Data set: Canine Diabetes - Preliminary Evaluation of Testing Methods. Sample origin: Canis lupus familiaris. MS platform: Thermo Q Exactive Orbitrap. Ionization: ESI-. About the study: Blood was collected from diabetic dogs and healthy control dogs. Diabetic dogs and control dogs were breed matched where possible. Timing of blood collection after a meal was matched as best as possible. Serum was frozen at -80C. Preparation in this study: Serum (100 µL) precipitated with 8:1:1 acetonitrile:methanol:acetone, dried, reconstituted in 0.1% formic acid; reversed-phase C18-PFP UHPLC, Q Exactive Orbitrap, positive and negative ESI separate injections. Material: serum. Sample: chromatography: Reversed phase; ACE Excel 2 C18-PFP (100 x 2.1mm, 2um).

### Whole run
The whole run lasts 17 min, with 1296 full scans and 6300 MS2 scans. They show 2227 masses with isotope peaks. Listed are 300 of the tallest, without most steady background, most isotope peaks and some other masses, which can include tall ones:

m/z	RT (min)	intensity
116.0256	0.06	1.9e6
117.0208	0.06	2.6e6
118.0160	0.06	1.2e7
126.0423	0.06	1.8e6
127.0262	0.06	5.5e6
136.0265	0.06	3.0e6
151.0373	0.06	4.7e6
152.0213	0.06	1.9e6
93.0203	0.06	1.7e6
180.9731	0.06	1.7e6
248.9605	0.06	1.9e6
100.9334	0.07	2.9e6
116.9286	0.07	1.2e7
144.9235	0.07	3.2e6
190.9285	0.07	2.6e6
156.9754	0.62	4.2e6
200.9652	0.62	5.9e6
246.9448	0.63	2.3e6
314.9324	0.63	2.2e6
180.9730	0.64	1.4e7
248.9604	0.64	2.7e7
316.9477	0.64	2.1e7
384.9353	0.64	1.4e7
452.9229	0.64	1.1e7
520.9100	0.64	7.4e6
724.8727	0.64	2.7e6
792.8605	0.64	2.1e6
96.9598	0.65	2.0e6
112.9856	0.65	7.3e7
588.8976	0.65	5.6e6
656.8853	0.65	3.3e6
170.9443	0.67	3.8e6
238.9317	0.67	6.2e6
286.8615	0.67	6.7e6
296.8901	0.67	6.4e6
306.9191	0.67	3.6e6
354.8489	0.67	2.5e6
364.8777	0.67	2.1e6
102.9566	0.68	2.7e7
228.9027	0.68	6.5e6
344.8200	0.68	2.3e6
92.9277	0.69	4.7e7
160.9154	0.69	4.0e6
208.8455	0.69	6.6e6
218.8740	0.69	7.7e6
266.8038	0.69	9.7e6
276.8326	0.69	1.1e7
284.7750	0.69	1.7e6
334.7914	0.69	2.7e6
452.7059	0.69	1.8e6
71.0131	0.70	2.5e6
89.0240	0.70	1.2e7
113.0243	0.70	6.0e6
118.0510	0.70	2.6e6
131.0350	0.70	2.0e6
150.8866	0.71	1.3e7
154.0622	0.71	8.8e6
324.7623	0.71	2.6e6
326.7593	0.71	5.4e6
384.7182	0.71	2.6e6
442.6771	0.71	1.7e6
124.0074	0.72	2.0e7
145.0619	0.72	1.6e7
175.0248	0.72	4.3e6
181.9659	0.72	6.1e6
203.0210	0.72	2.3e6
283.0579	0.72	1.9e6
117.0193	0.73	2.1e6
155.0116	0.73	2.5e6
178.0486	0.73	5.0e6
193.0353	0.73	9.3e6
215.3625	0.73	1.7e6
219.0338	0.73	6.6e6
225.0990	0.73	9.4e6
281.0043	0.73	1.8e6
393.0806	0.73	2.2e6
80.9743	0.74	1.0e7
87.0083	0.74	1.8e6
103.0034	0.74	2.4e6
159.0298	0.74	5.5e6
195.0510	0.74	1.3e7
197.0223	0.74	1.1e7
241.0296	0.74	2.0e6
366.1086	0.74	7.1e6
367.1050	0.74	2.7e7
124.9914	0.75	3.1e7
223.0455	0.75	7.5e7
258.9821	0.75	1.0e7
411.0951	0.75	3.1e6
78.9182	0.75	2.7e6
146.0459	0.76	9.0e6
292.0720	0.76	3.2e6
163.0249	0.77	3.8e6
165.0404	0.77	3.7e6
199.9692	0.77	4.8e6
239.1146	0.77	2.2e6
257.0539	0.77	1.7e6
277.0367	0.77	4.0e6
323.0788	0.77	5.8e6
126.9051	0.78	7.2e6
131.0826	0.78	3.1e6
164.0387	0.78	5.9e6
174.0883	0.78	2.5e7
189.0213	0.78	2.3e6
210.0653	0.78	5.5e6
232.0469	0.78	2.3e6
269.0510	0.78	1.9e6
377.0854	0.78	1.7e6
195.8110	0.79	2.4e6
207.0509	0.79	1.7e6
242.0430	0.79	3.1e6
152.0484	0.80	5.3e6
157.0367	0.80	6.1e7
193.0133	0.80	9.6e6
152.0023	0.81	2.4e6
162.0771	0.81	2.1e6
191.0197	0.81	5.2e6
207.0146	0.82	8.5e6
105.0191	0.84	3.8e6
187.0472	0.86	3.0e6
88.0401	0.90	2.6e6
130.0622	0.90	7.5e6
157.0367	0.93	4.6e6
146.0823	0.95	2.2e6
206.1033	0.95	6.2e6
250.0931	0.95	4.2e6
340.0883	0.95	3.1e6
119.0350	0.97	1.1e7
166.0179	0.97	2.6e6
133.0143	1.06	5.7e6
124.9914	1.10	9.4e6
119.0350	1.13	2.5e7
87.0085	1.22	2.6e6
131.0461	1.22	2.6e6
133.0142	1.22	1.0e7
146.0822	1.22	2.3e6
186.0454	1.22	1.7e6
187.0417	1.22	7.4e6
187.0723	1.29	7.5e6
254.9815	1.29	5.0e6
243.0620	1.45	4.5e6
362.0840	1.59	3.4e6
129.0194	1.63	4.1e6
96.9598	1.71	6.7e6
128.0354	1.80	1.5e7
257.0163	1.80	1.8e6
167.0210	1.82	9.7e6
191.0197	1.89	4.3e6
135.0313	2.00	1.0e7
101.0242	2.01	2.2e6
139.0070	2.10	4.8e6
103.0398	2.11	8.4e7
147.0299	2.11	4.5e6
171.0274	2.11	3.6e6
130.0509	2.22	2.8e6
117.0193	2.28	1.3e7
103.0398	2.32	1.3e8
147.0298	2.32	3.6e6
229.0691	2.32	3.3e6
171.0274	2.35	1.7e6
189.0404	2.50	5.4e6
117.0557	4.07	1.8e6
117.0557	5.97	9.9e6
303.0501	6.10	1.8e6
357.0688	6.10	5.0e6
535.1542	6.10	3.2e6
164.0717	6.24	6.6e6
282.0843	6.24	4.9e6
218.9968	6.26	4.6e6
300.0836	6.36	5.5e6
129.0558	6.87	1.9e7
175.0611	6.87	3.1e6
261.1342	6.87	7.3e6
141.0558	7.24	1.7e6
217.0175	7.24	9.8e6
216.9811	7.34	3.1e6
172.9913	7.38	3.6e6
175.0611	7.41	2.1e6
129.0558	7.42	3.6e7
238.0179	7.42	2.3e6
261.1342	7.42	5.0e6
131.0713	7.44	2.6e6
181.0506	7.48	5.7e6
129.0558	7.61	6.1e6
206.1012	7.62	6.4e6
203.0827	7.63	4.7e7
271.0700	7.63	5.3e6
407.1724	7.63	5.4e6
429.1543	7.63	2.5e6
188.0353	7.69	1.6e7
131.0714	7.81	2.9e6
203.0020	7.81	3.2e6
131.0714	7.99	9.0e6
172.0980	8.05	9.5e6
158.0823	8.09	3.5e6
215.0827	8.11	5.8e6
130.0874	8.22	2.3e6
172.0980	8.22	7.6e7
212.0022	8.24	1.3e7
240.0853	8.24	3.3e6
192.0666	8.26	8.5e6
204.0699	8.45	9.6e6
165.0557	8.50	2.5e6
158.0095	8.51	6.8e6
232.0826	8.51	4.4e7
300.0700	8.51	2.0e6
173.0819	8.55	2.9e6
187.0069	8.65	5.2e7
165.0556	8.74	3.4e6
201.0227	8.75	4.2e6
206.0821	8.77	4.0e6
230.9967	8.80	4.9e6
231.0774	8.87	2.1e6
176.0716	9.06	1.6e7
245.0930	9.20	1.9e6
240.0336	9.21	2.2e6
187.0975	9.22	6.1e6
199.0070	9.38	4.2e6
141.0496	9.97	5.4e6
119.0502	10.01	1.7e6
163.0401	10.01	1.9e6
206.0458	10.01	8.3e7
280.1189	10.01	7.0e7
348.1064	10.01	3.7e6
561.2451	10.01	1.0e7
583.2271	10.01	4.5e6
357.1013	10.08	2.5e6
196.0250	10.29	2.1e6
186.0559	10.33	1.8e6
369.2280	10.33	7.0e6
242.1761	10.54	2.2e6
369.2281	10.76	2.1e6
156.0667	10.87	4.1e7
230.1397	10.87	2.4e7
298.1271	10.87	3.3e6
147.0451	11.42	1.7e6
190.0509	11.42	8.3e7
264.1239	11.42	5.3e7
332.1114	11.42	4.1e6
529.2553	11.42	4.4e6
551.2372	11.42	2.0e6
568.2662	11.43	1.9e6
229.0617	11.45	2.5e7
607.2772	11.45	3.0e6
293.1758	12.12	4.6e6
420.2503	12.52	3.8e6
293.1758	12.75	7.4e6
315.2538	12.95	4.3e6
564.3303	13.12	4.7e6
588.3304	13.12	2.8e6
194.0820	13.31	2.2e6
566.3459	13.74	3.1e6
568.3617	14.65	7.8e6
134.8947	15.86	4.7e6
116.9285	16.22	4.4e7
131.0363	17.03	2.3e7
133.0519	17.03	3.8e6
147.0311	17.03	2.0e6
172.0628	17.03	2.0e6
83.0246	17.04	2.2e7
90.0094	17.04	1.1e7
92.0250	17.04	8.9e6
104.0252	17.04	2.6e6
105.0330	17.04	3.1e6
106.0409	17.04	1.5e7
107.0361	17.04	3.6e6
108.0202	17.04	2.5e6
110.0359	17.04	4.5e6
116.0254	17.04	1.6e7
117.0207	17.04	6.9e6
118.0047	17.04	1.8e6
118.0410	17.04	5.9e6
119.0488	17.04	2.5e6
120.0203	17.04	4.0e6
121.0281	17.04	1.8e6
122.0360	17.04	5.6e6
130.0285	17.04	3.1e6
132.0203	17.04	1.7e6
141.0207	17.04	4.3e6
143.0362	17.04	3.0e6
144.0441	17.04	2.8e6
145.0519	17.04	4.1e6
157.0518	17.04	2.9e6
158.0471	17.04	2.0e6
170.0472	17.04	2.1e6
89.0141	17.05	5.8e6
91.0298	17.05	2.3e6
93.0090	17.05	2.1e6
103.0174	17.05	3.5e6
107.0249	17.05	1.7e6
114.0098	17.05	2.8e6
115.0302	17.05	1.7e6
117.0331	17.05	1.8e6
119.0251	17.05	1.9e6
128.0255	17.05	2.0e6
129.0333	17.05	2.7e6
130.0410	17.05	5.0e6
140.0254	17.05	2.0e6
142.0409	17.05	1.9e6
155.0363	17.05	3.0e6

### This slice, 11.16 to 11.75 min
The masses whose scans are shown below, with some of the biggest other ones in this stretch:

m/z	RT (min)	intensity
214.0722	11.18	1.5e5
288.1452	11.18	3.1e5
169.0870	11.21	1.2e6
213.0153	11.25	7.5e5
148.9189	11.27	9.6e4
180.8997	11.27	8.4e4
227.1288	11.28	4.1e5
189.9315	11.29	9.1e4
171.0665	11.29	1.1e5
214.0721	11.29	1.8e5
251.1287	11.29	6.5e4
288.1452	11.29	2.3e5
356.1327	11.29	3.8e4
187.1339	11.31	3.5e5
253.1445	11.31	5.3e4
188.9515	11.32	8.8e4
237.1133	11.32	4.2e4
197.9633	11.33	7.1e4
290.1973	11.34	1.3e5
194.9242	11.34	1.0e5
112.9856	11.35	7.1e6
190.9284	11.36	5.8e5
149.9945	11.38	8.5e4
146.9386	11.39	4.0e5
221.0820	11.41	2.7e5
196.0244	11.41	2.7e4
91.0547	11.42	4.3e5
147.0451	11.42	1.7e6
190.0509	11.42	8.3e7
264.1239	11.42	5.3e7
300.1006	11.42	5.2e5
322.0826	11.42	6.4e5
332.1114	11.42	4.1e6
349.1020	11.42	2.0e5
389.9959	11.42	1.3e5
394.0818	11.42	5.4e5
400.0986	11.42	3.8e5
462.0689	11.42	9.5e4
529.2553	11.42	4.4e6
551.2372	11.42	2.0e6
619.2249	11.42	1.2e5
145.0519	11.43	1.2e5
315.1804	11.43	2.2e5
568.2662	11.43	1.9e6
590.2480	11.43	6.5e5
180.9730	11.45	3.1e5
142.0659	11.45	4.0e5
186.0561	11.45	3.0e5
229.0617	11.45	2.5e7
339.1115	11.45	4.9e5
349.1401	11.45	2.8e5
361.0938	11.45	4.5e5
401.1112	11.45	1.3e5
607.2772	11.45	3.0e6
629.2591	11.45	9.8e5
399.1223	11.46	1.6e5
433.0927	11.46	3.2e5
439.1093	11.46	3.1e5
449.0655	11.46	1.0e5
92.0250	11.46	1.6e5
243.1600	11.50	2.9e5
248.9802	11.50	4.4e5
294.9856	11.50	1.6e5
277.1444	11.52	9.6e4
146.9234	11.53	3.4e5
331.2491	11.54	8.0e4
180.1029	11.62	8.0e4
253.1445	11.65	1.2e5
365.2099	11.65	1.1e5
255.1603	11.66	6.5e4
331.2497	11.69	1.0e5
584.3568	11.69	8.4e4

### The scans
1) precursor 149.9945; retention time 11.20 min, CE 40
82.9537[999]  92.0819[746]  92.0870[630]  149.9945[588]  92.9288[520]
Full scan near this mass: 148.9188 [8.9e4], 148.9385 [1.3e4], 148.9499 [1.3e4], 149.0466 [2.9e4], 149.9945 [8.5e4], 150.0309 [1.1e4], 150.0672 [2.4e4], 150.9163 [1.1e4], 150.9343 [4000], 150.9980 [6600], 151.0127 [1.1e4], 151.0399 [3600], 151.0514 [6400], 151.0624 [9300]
Reads as inorganic or metal-containing ion. (p = 0.80)

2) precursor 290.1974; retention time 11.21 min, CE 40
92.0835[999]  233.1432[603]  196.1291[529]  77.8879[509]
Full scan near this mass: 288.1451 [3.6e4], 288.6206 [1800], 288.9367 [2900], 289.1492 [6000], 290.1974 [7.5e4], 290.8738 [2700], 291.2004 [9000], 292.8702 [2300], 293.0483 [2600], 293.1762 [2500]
Best ion formula, uncertain: C14H28NO5-. Much of the strong signal is not assigned to this ion.

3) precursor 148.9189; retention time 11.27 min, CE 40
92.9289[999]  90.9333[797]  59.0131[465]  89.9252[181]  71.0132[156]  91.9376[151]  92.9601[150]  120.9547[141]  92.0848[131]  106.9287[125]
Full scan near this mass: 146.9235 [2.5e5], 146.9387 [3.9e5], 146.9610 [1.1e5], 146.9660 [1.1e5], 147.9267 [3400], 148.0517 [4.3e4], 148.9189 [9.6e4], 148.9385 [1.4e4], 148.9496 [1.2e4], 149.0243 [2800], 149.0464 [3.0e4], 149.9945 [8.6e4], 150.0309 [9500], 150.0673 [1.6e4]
Reads as inorganic or metal-containing ion. (p = 0.80)

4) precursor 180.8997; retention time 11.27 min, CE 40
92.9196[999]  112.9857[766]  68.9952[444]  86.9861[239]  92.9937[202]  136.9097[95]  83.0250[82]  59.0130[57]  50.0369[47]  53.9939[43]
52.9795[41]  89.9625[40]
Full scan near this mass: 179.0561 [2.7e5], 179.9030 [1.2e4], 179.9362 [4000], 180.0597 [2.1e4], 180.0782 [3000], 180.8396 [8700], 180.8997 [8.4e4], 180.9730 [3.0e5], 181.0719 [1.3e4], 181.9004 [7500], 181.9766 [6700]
Reads as inorganic or metal-containing ion. (p = 0.80) The spectrum may be mixed.

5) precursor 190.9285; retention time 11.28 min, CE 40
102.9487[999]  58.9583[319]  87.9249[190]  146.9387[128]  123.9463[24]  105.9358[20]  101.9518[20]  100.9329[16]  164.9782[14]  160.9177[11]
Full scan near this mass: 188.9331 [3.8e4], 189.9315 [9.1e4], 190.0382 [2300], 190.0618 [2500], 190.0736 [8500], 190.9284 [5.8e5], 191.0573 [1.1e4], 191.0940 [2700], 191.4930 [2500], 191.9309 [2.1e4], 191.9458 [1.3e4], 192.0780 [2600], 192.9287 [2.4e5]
Reads as inorganic or metal-containing ion. (p = 0.80)

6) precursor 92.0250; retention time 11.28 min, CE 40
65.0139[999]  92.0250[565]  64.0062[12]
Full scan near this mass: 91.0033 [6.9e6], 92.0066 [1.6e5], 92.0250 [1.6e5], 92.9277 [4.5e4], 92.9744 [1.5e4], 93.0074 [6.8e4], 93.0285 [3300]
C4H2N3-; most likely C4H3N3 as [M-H]-. No structure assigned. (p = 0.99).
Structure candidates for C4H3N3 [M-H]-, most likely first: 2-(aminomethylidene)propanedinitrile, N#CC(C#N)=CN (29%) | 2-aminobut-2-enedinitrile, N#CC=C(N)C#N (5%) | 1H-pyrazole-4-carbonitrile, N#Cc1cn[nH]c1 (4%) | something else (62%)
Peak assignments: m/z 92.0250 precursor | m/z 65.0139 C3HN2- loss of HCN

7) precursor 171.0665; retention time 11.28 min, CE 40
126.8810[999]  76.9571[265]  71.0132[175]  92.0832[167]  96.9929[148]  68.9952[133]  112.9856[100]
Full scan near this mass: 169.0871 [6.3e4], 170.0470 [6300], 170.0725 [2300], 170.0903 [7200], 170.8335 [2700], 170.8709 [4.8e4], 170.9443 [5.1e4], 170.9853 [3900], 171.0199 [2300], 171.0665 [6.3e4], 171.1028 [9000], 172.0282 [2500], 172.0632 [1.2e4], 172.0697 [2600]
Best ion formula, uncertain: C8H11O4-. This scan alone may not settle the call. Much of the strong signal is not assigned to this ion. The spectrum may be mixed.

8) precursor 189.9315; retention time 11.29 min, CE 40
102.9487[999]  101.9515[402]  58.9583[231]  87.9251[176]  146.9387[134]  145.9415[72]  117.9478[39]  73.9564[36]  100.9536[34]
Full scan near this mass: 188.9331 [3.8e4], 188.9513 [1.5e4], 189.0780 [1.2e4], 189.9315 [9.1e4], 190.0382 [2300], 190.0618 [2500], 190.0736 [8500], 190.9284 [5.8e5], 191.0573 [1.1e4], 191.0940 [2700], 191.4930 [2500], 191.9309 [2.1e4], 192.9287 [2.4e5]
Reads as inorganic or metal-containing ion. (p = 0.80)

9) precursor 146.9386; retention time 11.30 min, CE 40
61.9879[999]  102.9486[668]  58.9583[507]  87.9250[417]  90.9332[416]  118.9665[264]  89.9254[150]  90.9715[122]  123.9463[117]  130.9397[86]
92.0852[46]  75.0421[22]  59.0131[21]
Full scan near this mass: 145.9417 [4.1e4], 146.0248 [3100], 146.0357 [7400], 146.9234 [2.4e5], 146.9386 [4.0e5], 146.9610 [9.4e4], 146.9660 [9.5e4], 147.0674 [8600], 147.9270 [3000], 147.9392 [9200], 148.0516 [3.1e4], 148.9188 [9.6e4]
Reads as inorganic or metal-containing ion. (p = 0.80) The spectrum may be mixed.

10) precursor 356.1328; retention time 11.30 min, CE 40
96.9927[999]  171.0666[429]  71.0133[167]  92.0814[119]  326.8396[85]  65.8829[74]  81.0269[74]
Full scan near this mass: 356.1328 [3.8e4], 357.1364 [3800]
[M-H+HCOONa]- of C13H23NO6; best candidate, uncertain: CC(C)(C)OC(=O)CC(NC(=O)OC(C)(C)C)C(=O)O. (p = 0.69). Class: Carboxylic acids and derivatives. This ion alone may not settle the call.
Peak assignments: m/z 171.0666 C8H11O4- | m/z 96.9927 C4HO3- | m/z 71.0133 C3H3O2-

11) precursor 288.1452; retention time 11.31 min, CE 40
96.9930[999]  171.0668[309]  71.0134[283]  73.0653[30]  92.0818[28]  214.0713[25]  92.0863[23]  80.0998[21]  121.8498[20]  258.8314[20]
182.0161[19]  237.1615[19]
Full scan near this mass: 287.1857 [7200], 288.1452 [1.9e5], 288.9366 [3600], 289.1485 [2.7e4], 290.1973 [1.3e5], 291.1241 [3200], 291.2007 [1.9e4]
Appears at about the same time as scan 10, and together they fit one molecule, C13H23NO6, as [M-H+HCOONa]- there and [M-H]- here. Likely CC(C)(C)OC(=O)CC(NC(=O)OC(C)(C)C)C(=O)O (C13H23NO6, [M-H]-). (p = 0.77). Class: Carboxylic acids and derivatives.
Structure candidates for C13H23NO6 [M-H]-, most likely first: CC(C)(C)OC(=O)CC(NC(=O)OC(C)(C)C)C(=O)O (77%) | Boc-d-asp-otbu, CC(C)(C)OC(=O)NC(CC(=O)O)C(=O)OC(C)(C)C (3%) | something else (20%)
Peak assignments: m/z 171.0668 C8H11O4- (piece *C(CC(=O)OC(C)(C)C)C(=O)O) | m/z 96.9930 C4HO3- | m/z 71.0134 C3H3O2-

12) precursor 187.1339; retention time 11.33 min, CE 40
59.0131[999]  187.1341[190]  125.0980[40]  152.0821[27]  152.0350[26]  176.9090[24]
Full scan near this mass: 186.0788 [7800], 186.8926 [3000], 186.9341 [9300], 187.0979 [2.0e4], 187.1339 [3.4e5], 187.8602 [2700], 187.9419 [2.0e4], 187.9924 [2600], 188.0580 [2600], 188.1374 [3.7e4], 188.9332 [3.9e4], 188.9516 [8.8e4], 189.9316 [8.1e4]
Tentatively 3-Hydroxydecanoic acid, CCCCCCCC(O)CC(=O)O or a related isomer (C10H20O3, [M-H]-). (p = 0.53).
Structure candidates for C10H20O3 [M-H]-, most likely first: 3-Hydroxydecanoic acid, CCCCCCCC(O)CC(=O)O (43%) | something else (57%)
Peak assignments: m/z 187.1341 precursor | m/z 59.0131 C2H3O2-

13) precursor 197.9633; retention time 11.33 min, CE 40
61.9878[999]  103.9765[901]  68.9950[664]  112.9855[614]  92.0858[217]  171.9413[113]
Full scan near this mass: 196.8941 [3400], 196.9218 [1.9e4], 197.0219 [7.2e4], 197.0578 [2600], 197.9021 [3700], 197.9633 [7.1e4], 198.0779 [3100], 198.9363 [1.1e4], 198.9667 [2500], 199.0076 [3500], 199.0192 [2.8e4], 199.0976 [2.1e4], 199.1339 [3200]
Likely salt cluster ion: C2NO5F3Na-. (p = 0.97)

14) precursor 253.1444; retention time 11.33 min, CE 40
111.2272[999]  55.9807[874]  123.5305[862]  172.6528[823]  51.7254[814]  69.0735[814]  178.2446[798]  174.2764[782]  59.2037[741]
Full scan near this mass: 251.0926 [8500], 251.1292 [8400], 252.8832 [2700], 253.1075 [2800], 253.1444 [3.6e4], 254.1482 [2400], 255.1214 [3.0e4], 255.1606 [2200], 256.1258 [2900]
Ion formula C14H21O4-; adduct and structure open. This scan alone may not settle the call. Much of the strong signal is not assigned to this ion.

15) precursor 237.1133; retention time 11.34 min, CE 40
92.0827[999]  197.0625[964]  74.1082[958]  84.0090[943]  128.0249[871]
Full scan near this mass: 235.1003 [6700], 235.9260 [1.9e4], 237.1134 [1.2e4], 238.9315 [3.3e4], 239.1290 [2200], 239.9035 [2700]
Best ion formula, uncertain: C13H17O4-. Much of the strong signal is not assigned to this ion.

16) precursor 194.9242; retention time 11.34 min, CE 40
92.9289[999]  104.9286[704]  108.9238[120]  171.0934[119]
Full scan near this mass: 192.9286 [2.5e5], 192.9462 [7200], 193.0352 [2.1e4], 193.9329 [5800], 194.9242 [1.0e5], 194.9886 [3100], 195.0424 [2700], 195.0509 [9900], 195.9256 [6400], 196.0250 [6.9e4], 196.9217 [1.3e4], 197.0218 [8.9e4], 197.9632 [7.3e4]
Reads as inorganic or metal-containing ion. (p = 0.65)

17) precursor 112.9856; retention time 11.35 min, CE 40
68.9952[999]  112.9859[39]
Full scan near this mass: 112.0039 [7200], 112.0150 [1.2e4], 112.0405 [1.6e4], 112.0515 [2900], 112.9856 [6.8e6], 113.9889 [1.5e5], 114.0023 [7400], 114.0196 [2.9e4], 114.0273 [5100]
Likely Trifluoroacetic acid, O=C(O)C(F)(F)F (C2HF3O2, [M-H]-). (p = 0.77). Class: Carboxylic acids and derivatives. This scan alone may not settle the call.
Structure candidates for C2HF3O2 [M-H]-, most likely first: Trifluoroacetic acid, O=C(O)C(F)(F)F (77%) | something else (23%)
Peak assignments: m/z 112.9859 precursor | m/z 68.9952 CF3- loss of CO2

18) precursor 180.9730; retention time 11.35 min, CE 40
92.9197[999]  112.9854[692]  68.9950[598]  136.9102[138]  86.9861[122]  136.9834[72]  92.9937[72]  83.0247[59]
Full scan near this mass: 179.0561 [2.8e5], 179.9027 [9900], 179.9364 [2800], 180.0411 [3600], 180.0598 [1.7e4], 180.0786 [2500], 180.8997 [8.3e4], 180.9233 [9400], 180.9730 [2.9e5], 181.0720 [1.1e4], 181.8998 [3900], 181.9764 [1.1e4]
Reads as inorganic or metal-containing ion. (p = 0.80)

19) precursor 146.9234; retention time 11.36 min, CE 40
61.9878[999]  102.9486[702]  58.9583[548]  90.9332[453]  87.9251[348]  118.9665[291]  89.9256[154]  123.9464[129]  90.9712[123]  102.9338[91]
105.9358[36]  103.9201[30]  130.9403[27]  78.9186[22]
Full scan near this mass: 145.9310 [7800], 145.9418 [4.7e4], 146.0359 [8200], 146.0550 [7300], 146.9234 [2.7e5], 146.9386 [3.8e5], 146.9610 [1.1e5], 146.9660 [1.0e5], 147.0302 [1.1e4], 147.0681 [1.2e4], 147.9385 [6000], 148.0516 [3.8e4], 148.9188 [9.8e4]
Reads as inorganic or metal-containing ion. (p = 0.80) The spectrum may be mixed.

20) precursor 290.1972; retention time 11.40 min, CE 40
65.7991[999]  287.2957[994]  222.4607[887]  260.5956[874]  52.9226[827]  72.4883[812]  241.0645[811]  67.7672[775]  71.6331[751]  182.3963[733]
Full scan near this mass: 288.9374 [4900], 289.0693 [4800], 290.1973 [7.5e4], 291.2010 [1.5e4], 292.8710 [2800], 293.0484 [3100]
Best ion formula, uncertain: C14H28NO5-. Much of the strong signal is not assigned to this ion.

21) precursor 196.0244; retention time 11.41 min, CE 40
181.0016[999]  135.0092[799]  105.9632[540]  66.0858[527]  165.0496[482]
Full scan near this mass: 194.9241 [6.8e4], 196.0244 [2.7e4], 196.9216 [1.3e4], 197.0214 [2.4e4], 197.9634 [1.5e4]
C8H6NO5-; most likely C8H7NO5 as [M-H]-. No structure assigned. This scan alone may not settle the call. (p = 0.89).
Structure candidates for C8H7NO5 [M-H]-, most likely first: 5-Nitrovanillin, COc1cc(C=O)cc([N+](=O)[O-])c1O (44%) | (4-hydroxy-3-methoxyphenyl)-nitromethanone, COc1cc(C(=O)[N+](=O)[O-])ccc1O (6%) | something else (50%)

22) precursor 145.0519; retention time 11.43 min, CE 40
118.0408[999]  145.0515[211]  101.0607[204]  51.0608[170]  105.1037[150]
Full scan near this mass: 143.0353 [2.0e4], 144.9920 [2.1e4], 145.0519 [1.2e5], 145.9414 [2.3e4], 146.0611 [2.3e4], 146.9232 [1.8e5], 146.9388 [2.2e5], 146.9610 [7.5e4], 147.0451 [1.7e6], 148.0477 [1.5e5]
C7H5N4-; most likely C7H6N4 as [M-H]-. No structure assigned. (p = 0.94).
Peak assignments: m/z 145.0515 precursor | m/z 118.0408 C6H4N3- loss of HCN

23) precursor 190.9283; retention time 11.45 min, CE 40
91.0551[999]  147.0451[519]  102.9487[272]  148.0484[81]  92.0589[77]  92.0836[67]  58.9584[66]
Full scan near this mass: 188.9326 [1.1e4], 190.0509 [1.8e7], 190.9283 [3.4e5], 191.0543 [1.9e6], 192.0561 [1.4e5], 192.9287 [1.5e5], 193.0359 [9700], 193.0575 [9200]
Reads as inorganic or metal-containing ion. This scan alone may not settle the call. (p = 0.78) The spectrum may be mixed.

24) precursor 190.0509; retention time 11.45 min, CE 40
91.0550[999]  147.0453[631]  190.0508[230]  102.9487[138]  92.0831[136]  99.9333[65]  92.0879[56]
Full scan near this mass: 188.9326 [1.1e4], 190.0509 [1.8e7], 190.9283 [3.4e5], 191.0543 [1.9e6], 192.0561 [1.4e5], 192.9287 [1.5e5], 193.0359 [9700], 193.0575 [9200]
Ion formula C10H8NO3-; adduct and structure open. (p = 0.99).
Peak assignments: m/z 190.0508 precursor | m/z 147.0453 C9H7O2- loss of HNCO | m/z 91.0550 C7H7- loss of C3HNO3

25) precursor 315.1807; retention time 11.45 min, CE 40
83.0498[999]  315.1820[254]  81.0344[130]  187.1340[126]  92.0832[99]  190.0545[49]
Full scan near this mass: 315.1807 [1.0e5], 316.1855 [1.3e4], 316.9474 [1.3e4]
C16H27O6-; most likely C16H28O6 as [M-H]-. No structure assigned. (p = 0.98). Class: Fatty Acyls.
Structure candidates for C16H28O6 [M-H]-, most likely first: O=C(O)CCCCCCCCCOC(=O)CCCCC(=O)O (in silico) (16%) | something else (84%)
Peak assignments: m/z 315.1820 precursor | m/z 187.1340 C10H19O3- | m/z 83.0498 C5H7O- | m/z 81.0344 C5H5O-

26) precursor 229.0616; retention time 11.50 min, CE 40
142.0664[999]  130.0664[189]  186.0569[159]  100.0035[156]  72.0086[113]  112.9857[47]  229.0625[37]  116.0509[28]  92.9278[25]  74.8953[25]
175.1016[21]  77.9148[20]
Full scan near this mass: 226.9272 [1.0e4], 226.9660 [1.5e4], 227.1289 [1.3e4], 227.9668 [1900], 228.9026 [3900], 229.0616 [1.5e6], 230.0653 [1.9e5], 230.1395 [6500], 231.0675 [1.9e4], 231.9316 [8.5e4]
C12H9N2O3-; most likely C12H10N2O3 as [M-H]-. No structure assigned. (p = 0.99).
Structure candidates for C12H10N2O3 [M-H]-, most likely first: 3-(1H-indol-3-yl)-2-isocyanatopropanoic acid, O=C=NC(Cc1c[nH]c2ccccc12)C(=O)O (48%) | O=c1[nH]c(Cc2c[nH]c3ccccc23)c(O)o1 (in silico) (3%) | 5-hydroxy-4-(1H-indol-2-ylmethyl)-3H-1,3-oxazol-2-one, O=c1[nH]c(Cc2cc3ccccc3[nH]2)c(O)o1 (3%) | something else (46%)
Peak assignments: m/z 229.0625 precursor | m/z 186.0569 C11H8NO2- loss of HNCO | m/z 142.0664 C10H8N- loss of C2HNO3 | m/z 130.0664 C9H8N- loss of C3HNO3 | m/z 100.0035 C3H2NO3- | m/z 72.0086 C2H2NO2-

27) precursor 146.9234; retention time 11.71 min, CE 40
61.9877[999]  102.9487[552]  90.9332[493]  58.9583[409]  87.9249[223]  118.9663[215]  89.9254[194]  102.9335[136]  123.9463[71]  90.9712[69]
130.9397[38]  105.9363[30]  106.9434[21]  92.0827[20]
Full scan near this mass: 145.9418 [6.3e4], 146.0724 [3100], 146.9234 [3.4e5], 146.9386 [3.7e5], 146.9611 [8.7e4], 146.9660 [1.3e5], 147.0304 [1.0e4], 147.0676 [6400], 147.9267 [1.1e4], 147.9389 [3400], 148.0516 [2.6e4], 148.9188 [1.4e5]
Reads as inorganic or metal-containing ion. (p = 0.80) The spectrum may be mixed.

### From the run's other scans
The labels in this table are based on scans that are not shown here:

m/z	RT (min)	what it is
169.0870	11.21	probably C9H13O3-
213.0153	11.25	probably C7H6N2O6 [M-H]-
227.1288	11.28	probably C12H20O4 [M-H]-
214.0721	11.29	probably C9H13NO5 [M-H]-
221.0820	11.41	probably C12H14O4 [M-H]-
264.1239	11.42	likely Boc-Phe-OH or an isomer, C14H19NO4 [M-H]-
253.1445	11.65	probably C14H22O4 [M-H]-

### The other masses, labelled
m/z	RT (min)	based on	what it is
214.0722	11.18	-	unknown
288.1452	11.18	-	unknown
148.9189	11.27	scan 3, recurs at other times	probably an inorganic or metal-containing ion (perhaps background, or a peak's tail)
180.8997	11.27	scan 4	probably an inorganic or metal-containing ion
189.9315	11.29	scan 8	probably an inorganic or metal-containing ion
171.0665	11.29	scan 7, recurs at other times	tentatively C8H11O4- (the spectrum may be mixed) (perhaps background, or a peak's tail)
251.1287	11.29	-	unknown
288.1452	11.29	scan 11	likely CC(C)(C)OC(=O)CC(NC(=O)OC(C)(C)C)C(=O)O, C13H23NO6 [M-H]-
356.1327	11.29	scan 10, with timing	probably [M-H+HCOONa]- of the molecule that gives 288.1452 (likely CC(C)(C)OC(=O)CC(NC(=O)OC(C)(C)C)C(=O)O)
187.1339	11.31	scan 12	tentatively 3-Hydroxydecanoic acid or an isomer, C10H20O3 [M-H]-
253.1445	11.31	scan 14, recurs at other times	probably C14H21O4- (the spectrum may be mixed) (perhaps background, or a peak's tail)
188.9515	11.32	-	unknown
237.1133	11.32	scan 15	tentatively C13H17O4- (the spectrum may be mixed)
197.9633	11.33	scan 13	probably a salt cluster ion
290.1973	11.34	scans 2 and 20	tentatively C14H28NO5- (the spectrum may be mixed)
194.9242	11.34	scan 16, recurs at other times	probably an inorganic or metal-containing ion (perhaps background, or a peak's tail)
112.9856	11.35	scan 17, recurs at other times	likely Trifluoroacetic acid, C2HF3O2 [M-H]-, usually a lab contaminant (perhaps background, or a peak's tail)
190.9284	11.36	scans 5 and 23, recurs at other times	probably an inorganic or metal-containing ion (perhaps background, or a peak's tail)
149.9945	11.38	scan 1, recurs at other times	probably an inorganic or metal-containing ion (perhaps background, or a peak's tail)
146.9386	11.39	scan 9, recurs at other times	probably an inorganic or metal-containing ion (perhaps background, or a peak's tail)
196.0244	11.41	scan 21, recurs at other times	probably C8H7NO5 [M-H]- (perhaps background, or a peak's tail)
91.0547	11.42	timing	probably an in-source fragment of the molecule that gives 190.0509 (C10H8NO3-)
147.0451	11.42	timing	probably an in-source fragment of the molecule that gives 190.0509 (C10H8NO3-)
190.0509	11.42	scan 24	C10H8NO3-
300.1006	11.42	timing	probably [M+Cl]- of the molecule that gives 264.1239 (likely Boc-Phe-OH or an isomer)
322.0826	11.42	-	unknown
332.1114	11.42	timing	probably [M-H+HCOONa]- of the molecule that gives 264.1239 (likely Boc-Phe-OH or an isomer)
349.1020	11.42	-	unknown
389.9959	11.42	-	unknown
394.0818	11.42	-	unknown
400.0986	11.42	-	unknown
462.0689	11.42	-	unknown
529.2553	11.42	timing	probably [2M-H]- of the molecule that gives 264.1239 (likely Boc-Phe-OH or an isomer)
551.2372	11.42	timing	probably [2M+Na-2H]- of the molecule that gives 264.1239 (likely Boc-Phe-OH or an isomer)
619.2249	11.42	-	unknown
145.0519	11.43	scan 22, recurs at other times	probably C7H6N4 [M-H]- (perhaps background, or a peak's tail)
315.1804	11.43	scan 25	probably C16H28O6 [M-H]-
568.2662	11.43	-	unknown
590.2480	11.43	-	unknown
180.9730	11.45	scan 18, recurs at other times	probably an inorganic or metal-containing ion (perhaps background, or a peak's tail)
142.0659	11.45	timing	probably an in-source fragment of the molecule that gives 229.0617 (C12H10N2O3)
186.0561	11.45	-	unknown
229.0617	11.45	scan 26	probably C12H10N2O3 [M-H]-
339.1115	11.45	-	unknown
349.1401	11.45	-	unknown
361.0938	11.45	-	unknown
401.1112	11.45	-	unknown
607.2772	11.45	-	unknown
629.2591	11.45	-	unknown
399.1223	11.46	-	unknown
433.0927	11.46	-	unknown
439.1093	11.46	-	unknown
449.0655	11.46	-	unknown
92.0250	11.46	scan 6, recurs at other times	probably C4H3N3 [M-H]- (perhaps background, or a peak's tail)
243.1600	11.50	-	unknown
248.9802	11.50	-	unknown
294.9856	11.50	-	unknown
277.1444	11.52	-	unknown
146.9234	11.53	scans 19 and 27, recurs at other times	probably an inorganic or metal-containing ion (perhaps background, or a peak's tail)
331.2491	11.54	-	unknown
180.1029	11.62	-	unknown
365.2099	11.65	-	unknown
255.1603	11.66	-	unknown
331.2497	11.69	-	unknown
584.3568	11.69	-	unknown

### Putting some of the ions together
- At 11.29 min, 2 masses probably come from one molecule, likely CC(C)(C)OC(=O)CC(NC(=O)OC(C)(C)C)C(=O)O (C13H23NO6): 288.1452 [M-H]- and 356.1327 [M-H+HCOONa]-.
- At 11.42 min, 5 masses probably come from one molecule, likely Boc-Phe-OH or an isomer (C14H19NO4): 264.1239 [M-H]-, 300.1006 [M+Cl]-, 332.1114 [M-H+HCOONa]-, 529.2553 [2M-H]- and 551.2372 [2M+Na-2H]-.
- At 11.45 min, 2 masses probably come from one molecule, C12H10N2O3: 229.0617 [M-H]- and 142.0659 fragment.